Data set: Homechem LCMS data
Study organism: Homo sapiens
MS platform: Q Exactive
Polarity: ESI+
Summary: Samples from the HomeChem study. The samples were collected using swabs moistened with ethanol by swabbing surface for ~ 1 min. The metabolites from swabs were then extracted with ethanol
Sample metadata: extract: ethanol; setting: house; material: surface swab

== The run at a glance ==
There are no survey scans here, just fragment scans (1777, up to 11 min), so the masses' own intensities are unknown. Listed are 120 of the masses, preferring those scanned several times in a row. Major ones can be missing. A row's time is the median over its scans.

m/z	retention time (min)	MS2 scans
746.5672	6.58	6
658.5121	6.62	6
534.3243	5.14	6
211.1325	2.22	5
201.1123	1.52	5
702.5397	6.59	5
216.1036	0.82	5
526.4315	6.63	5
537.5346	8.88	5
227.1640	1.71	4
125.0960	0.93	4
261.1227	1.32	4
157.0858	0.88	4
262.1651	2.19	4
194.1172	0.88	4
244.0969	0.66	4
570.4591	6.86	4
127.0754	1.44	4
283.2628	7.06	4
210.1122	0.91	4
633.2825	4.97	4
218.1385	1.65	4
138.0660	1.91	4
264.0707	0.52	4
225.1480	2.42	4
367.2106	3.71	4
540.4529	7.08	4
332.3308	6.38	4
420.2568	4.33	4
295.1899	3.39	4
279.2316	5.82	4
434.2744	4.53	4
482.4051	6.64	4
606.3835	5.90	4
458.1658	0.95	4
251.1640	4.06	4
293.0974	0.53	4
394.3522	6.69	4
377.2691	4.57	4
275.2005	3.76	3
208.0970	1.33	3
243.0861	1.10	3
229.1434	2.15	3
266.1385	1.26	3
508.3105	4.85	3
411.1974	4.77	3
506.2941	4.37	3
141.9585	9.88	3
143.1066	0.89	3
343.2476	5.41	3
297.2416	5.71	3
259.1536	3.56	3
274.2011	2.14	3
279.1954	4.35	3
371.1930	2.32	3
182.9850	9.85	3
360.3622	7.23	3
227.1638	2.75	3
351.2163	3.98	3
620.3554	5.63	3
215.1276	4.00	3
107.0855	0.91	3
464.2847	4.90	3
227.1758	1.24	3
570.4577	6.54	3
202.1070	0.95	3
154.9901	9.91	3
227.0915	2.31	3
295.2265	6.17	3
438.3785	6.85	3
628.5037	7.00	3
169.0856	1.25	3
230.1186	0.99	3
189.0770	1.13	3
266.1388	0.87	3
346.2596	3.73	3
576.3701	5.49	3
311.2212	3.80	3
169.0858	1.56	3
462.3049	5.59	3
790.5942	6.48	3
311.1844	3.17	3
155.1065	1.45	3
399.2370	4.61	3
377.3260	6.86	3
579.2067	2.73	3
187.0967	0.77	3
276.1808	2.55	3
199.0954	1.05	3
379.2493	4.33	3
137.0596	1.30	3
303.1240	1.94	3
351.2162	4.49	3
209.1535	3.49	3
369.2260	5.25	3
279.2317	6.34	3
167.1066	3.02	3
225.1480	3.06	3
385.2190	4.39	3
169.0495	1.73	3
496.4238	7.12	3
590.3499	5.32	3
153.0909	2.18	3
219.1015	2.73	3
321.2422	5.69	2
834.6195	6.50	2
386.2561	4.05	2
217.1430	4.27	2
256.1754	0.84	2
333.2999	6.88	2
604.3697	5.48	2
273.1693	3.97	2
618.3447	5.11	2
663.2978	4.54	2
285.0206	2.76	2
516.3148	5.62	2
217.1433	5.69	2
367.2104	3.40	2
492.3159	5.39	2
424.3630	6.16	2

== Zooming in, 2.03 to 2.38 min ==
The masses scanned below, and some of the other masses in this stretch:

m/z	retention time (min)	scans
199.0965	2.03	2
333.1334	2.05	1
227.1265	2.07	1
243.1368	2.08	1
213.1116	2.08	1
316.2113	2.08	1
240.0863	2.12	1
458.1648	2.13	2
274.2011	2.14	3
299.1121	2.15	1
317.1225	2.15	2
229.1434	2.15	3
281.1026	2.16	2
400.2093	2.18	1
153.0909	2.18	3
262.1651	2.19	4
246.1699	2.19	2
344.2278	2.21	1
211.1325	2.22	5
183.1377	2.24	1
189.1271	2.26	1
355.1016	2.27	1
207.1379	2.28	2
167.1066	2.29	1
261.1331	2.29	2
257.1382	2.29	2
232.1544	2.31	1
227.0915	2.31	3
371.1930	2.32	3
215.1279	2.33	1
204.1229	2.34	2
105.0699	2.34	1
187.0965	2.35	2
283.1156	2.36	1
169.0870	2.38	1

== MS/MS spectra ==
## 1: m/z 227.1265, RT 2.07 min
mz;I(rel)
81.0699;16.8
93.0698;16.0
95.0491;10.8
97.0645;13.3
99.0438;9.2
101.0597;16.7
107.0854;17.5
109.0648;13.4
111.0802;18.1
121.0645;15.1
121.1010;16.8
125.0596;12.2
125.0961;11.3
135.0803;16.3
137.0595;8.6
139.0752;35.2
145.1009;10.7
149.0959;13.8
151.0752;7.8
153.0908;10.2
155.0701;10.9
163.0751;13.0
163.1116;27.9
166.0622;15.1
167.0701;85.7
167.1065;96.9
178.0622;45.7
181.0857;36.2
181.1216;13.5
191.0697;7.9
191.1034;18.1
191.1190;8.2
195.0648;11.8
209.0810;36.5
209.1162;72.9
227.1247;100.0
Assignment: Neutral losses: H2O to 209.1162, C2H6O to 181.0857, C2H4O2 to 167.1065, CH2O2 + H2O to 163.1116. Fragments with one fitting formula: 163.1116 C11H15O+, 155.0701 C8H11O3+, 149.0959 C10H13O+, 125.0596 C7H9O2+, 121.1010 C9H13+, 121.0645 C8H9O+, 111.0802 C7H11O+, 109.0648 C7H9O+, 107.0854 C8H11+, 101.0597 C5H9O2+, 99.0438 C5H7O2+, 97.0645 C6H9O+, 95.0491 C6H7O+, 93.0698 C7H9+, 81.0699 C6H9+. No formula scored well. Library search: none.

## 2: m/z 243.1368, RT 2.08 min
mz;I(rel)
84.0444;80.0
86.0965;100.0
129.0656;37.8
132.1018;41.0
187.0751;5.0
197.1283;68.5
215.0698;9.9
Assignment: Fragments with one fitting formula: 86.0965 C5H12N+. Commonly read as 86.0965 (leucine or isoleucine immonium), though other structures fit. No formula scored well. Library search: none.

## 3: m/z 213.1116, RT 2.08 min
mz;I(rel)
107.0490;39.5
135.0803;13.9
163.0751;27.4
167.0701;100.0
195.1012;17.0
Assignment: [M+H]+ of C11H16O4; best candidate, uncertain: 4-(3-hydroxypropyl)-2,6-dimethoxyphenol, COc1cc(CCCO)cc(OC)c1O. Likely class: Phenols.
Fragment ions:
  107.0490 C7H7O+ (C4H10O3 lost)
  163.0751 C10H11O2+
  167.0701 C9H11O3+ (C2H6O lost)
  195.1012 C11H15O3+ (H2O lost)
Structure candidates for C11H16O4 [M+H]+, most likely first:
  0.66 4-(3-hydroxypropyl)-2,6-dimethoxyphenol, COc1cc(CCCO)cc(OC)c1O
  0.34 none of these

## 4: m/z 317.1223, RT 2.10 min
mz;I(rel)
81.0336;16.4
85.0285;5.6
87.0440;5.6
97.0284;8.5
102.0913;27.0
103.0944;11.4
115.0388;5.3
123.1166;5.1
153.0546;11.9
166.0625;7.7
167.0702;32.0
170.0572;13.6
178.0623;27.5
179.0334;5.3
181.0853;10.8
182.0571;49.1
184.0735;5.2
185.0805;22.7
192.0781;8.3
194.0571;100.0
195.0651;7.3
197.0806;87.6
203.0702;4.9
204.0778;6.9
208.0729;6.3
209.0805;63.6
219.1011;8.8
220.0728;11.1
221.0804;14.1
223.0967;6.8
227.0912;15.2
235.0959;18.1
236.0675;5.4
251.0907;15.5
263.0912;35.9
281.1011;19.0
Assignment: Likely formula C14H20O8 ([M+H]+, ion C14H21O8+).
Fragment ions:
  81.0336 C5H5O+
  85.0285 C4H5O2+
  87.0440 C4H7O2+
  97.0284 C5H5O2+
  115.0388 C5H7O3+
  123.1166 C9H15+ (C5H6O8 lost)
  153.0546 C8H9O3+ (C6H12O5 lost)
  167.0702 C9H11O3+ (C5H10O5 lost)
  170.0572 C8H10O4+•
  178.0623 C10H10O3+•
  181.0853 C10H13O3+ (C4H8O5 lost)
  182.0571 C9H10O4+•
  185.0805 C9H13O4+ (C5H8O4 lost)
  194.0571 C10H10O4+•
  195.0651 C10H11O4+ (C4H10O4 lost)
  197.0806 C10H13O4+ (C4H8O4 lost)
  203.0702 C12H11O3+
  209.0805 C11H13O4+ (C3H8O4 lost)
  219.1011 C13H15O3+
  220.0728 C12H12O4+•
  221.0804 C12H13O4+
  223.0967 C12H15O4+ (C2H6O4 lost)
  227.0912 C11H15O5+ (C3H6O3 lost)
  235.0959 C13H15O4+
  251.0907 C13H15O5+
  263.0912 C14H15O5+ (3 H2O lost)
  281.1011 C14H17O6+ (2 H2O lost)

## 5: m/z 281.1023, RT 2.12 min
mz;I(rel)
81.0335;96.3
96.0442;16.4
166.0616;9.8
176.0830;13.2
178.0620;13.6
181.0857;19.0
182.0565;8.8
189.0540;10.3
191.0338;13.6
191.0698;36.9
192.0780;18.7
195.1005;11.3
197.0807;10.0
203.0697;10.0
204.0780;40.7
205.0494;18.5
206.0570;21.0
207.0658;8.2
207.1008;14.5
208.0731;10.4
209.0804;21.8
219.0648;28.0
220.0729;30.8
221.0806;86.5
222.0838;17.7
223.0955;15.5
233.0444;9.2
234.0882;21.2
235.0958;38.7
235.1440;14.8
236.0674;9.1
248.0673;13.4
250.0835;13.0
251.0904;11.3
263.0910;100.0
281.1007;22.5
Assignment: Composition C14H17O6+; not identified further.
Fragment ions:
  81.0335 C5H5O+
  176.0830 C11H12O2+•
  178.0620 C10H10O3+•
  181.0857 C10H13O3+ (C4H4O3 lost)
  189.0540 C11H9O3+ (C3H8O3 lost)
  191.0338 C10H7O4+ (C4H10O2 lost)
  191.0698 C11H11O3+ (C3H6O3 lost)
  192.0780 C11H12O3+•
  195.1005 C11H15O3+ (C3H2O3 lost)
  197.0807 C10H13O4+ (C4H4O2 lost)
  203.0697 C12H11O3+ (C2H6O3 lost)
  204.0780 C12H12O3+•
  205.0494 C11H9O4+ (C3H8O2 lost)
  206.0570 C11H10O4+•
  207.0658 C11H11O4+ (C3H6O2 lost)
  207.1008 C12H15O3+ (C2H2O3 lost)
  208.0731 C11H12O4+•
  209.0804 C11H13O4+ (C3H4O2 lost)
  219.0648 C12H11O4+ (C2H6O2 lost)
  220.0729 C12H12O4+•
  221.0806 C12H13O4+ (C2H4O2 lost)
  223.0955 C12H15O4+ (C2H2O2 lost)
  233.0444 C12H9O5+
  234.0882 C13H14O4+•
  235.0958 C13H15O4+ (CH2O2 lost)
  248.0673 C13H12O5+•
  250.0835 C13H14O5+•
  251.0904 C13H15O5+ (CH2O lost)
  263.0910 C14H15O5+ (H2O lost)
  281.1007 C14H17O6+ precursor

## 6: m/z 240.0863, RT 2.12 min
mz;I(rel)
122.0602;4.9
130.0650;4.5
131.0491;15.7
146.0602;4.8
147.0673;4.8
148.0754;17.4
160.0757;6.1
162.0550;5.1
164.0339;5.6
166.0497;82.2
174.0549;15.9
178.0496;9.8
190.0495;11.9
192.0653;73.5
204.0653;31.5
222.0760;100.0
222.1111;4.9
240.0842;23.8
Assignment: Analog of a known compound (CC(Nc1cc(C(=O)O)ccc1O)C(O)O); mass difference +12.0000, +C. Likely C11H13NO5, observed as [M+H]+. The link is tentative.
Fragment ions:
  122.0602 C7H8NO+ (C4H6O4 lost)
  130.0650 C9H8N+ (C2H6O5 lost)
  146.0602 C9H8NO+ (C2H6O4 lost)
  148.0754 C9H10NO+ (C2H4O4 lost)
  160.0757 C10H10NO+ (CH4O4 lost)
  162.0550 C9H8NO2+ (C2H6O3 lost)
  164.0339 C8H6NO3+ (C3H8O2 lost)
  166.0497 C8H8NO3+ (C3H6O2 lost)
  174.0549 C10H8NO2+
  178.0496 C9H8NO3+ (C2H6O2 lost)
  192.0653 C10H10NO3+ (CH4O2 lost)
  204.0653 C11H10NO3+ (2 H2O lost)
  222.0760 C11H12NO4+ (H2O lost)
  240.0842 C11H14NO5+ precursor

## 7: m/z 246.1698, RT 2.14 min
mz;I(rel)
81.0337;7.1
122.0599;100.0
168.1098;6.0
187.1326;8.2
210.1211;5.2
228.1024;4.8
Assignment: Composition C12H24NO4+; not identified further.
Fragment ions:
  81.0337 C5H5O+
  122.0599 C7H8NO+
  187.1326 C10H19O3+ (C2H5NO lost)

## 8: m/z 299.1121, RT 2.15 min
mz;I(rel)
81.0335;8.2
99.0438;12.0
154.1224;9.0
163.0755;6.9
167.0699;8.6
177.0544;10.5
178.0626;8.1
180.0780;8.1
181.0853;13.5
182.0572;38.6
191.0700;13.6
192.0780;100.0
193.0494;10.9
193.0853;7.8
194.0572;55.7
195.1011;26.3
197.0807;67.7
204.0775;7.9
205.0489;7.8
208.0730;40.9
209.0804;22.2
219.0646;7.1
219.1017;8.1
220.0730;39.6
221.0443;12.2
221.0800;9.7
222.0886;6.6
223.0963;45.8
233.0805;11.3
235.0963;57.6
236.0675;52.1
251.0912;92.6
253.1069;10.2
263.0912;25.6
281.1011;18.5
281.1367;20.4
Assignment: Comes out with scan 4, and the two masses fit one molecule, C14H20O8, as [M+H]+ there and [M+H-H2O]+ here. So this ion is probably C14H19O7+.
Fragment ions:
  81.0335 C5H5O+
  99.0438 C5H7O2+
  163.0755 C10H11O2+ (C4H8O5 lost)
  167.0699 C9H11O3+ (C5H8O4 lost)
  177.0544 C10H9O3+ (C4H10O4 lost)
  181.0853 C10H13O3+ (C4H6O4 lost)
  182.0572 C9H10O4+•
  191.0700 C11H11O3+ (C3H8O4 lost)
  192.0780 C11H12O3+•
  193.0494 C10H9O4+ (C4H10O3 lost)
  193.0853 C11H13O3+ (C3H6O4 lost)
  194.0572 C10H10O4+•
  195.1011 C11H15O3+ (C3H4O4 lost)
  197.0807 C10H13O4+ (C4H6O3 lost)
  205.0489 C11H9O4+
  208.0730 C11H12O4+•
  209.0804 C11H13O4+ (C3H6O3 lost)
  219.0646 C12H11O4+
  219.1017 C13H15O3+ (CH4O4 lost)
  220.0730 C12H12O4+•
  221.0443 C11H9O5+
  221.0800 C12H13O4+ (C2H6O3 lost)
  223.0963 C12H15O4+ (C2H4O3 lost)
  233.0805 C13H13O4+
  235.0963 C13H15O4+ (CH2O2 + H2O lost)
  236.0675 C12H12O5+•
  251.0912 C13H15O5+ (CH4O2 lost)
  253.1069 C13H17O5+ (CH2O2 lost)
  263.0912 C14H15O5+ (2 H2O lost)
  281.1011 C14H17O6+ (H2O lost)

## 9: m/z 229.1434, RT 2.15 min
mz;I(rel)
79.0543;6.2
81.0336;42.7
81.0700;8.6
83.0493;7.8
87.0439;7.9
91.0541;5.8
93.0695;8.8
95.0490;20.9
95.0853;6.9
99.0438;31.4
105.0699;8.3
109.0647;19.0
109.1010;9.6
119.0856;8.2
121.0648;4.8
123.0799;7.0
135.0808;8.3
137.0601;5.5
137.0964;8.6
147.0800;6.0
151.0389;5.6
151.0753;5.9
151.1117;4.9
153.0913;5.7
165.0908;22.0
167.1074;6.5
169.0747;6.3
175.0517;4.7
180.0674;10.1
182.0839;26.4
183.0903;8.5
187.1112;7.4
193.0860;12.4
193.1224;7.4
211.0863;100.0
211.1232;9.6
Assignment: Fragments with one fitting formula: 153.0913 C9H13O2+, 137.0964 C9H13O+, 109.1010 C8H13+, 109.0647 C7H9O+, 99.0438 C5H7O2+, 95.0853 C7H11+, 95.0490 C6H7O+, 93.0695 C7H9+, 87.0439 C4H7O2+, 83.0493 C5H7O+, 81.0700 C6H9+, 81.0336 C5H5O+, 79.0543 C6H7+. No formula scored well. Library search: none.

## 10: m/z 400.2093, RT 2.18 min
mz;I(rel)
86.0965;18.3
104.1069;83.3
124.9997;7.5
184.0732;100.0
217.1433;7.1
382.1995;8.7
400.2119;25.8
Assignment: A weak lead: LPC 8:0;O, C16H34NO8P, [M+H]+.
Fragment ions:
  86.0965 C5H12N+
  104.1069 C5H14NO+
  124.9997 C2H6O4P+
  184.0732 C5H15NO4P+
  217.1433 C11H21O4+ (C5H14NO4P lost)
  382.1995 C16H33NO7P+ (H2O lost)
  400.2119 C16H35NO8P+ precursor

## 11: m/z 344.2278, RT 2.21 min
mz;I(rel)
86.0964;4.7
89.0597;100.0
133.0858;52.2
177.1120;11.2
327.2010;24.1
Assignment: [M+NH4]+ of C14H30O8: heptaethylene glycol, OCCOCCOCCOCCOCCOCCOCCO. Likely class: Organooxygen compounds.
Fragment ions:
  89.0597 C4H9O2+ (piece *CCOCCO)
  133.0858 C6H13O3+ (piece *CCOCCOCCO)
  177.1120 C8H17O4+ (piece *CCOCCOCCOCCO)
  327.2010 C14H31O8+ (NH3 lost)
Structure candidates for C14H30O8 [M+NH4]+, most likely first:
  0.96 heptaethylene glycol, OCCOCCOCCOCCOCCOCCOCCO
  0.04 none of these

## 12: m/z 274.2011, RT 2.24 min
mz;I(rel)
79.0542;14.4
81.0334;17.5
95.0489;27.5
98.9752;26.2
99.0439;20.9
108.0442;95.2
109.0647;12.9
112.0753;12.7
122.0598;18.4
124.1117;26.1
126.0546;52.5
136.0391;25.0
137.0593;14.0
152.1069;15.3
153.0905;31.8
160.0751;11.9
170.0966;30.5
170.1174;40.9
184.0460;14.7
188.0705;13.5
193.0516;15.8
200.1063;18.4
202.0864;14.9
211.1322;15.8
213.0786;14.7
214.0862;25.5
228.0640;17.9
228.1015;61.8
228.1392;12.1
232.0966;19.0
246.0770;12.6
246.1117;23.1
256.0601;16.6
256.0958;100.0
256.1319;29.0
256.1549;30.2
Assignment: Best ion formula, uncertain: C14H28NO4+.

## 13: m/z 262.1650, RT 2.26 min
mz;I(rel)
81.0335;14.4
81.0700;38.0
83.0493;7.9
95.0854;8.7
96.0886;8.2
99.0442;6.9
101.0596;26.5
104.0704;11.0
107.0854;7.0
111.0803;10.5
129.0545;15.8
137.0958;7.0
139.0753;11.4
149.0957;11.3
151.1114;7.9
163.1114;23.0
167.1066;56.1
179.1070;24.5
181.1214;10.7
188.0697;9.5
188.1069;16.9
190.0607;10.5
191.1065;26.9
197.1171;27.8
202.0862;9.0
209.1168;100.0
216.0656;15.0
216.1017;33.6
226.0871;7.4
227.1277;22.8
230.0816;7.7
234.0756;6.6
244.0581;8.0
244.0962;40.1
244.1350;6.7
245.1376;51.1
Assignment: Likely formula C12H20O5 ([M+NH4]+, ion C12H24NO5+).
Fragment ions:
  81.0335 C5H5O+
  81.0700 C6H9+ (C6H15NO5 lost)
  83.0493 C5H7O+ (C7H17NO4 lost)
  95.0854 C7H11+ (C5H13NO5 lost)
  99.0442 C5H7O2+ (C7H17NO3 lost)
  101.0596 C5H9O2+ (C7H15NO3 lost)
  107.0854 C8H11+
  111.0803 C7H11O+ (C5H13NO4 lost)
  129.0545 C6H9O3+ (C6H15NO2 lost)
  137.0958 C9H13O+
  139.0753 C8H11O2+
  149.0957 C10H13O+
  151.1114 C10H15O+
  163.1114 C11H15O+
  167.1066 C10H15O2+
  179.1070 C11H15O2+
  181.1214 C11H17O2+
  191.1065 C12H15O2+
  197.1171 C11H17O3+
  209.1168 C12H17O3+ (2 H2O + NH3 lost)
  227.1277 C12H19O4+ (H2O + NH3 lost)
  245.1376 C12H21O5+ (NH3 lost)

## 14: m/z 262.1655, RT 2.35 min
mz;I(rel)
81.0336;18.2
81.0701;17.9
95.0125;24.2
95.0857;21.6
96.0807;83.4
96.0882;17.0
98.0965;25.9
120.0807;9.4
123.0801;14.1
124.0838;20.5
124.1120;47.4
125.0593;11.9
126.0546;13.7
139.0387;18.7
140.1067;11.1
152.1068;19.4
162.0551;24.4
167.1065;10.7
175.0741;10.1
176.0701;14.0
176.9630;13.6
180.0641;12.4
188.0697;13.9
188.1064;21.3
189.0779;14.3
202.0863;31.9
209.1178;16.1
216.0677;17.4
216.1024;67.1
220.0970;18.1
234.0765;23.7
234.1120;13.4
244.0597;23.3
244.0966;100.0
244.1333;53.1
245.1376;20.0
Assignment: Composition C12H24NO5+; not identified further. This scan alone may not settle the call.

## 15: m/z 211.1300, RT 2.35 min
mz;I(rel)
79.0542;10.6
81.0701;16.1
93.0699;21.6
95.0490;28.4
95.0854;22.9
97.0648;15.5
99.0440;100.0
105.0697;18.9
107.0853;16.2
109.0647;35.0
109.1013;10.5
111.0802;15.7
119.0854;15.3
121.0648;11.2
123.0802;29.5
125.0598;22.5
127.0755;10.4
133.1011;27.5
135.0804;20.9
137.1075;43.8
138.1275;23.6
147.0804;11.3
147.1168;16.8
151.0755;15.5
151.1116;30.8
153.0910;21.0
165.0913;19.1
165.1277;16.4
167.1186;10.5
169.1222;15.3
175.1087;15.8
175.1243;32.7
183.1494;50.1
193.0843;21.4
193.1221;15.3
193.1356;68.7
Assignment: Neutral losses: 2 H2O to 175.1087. Fragments with one fitting formula: 169.1222 C10H17O2+, 165.0913 C10H13O2+, 151.0755 C9H11O2+, 138.1275 C9H16N+, 137.1075 C8H13N2+. No formula scored well. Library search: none.

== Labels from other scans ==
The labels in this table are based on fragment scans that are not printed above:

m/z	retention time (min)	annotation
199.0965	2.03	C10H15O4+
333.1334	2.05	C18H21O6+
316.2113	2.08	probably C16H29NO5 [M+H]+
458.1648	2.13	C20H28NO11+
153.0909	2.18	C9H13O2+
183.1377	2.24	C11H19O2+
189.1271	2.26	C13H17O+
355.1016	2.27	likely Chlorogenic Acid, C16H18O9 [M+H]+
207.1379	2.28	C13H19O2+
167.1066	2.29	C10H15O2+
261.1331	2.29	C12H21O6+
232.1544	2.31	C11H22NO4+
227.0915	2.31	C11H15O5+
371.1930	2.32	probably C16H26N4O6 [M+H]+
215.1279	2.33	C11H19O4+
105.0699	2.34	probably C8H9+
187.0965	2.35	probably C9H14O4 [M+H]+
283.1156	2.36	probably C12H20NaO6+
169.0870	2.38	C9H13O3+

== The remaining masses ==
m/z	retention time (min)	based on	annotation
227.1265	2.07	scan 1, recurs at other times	unlabelled (perhaps background, or a peak's tail)
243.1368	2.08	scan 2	unlabelled
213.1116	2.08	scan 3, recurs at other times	tentatively 4-(3-hydroxypropyl)-2,6-dimethoxyphenol, C11H16O4 [M+H]+ (perhaps background, or a peak's tail)
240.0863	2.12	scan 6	probably C11H13NO5 [M+H]+
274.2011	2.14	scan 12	tentatively C14H28NO4+
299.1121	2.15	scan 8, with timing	probably [M+H-H2O]+ of the molecule that gives 317.1225 (C14H20O8)
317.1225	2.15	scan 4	probably C14H20O8 [M+H]+
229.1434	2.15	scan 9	unlabelled
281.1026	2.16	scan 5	C14H17O6+
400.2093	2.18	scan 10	tentatively LPC 8:0;O, C16H34NO8P [M+H]+
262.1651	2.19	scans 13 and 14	probably C12H20O5 [M+NH4]+
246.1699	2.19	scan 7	C12H24NO4+
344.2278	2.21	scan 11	heptaethylene glycol, C14H30O8 [M+NH4]+, usually a lab contaminant
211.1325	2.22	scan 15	unlabelled
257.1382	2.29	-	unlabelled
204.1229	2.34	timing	probably [M+NH4]+ of the molecule that gives 187.0965 (C9H14O4)

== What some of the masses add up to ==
- At 2.15 min, 2 masses probably come from one molecule, C14H20O8: 317.1225 [M+H]+ and 299.1121 [M+H-H2O]+.
- At 2.35 min, 2 masses probably come from one molecule, C9H14O4: 187.0965 [M+H]+ and 204.1229 [M+NH4]+.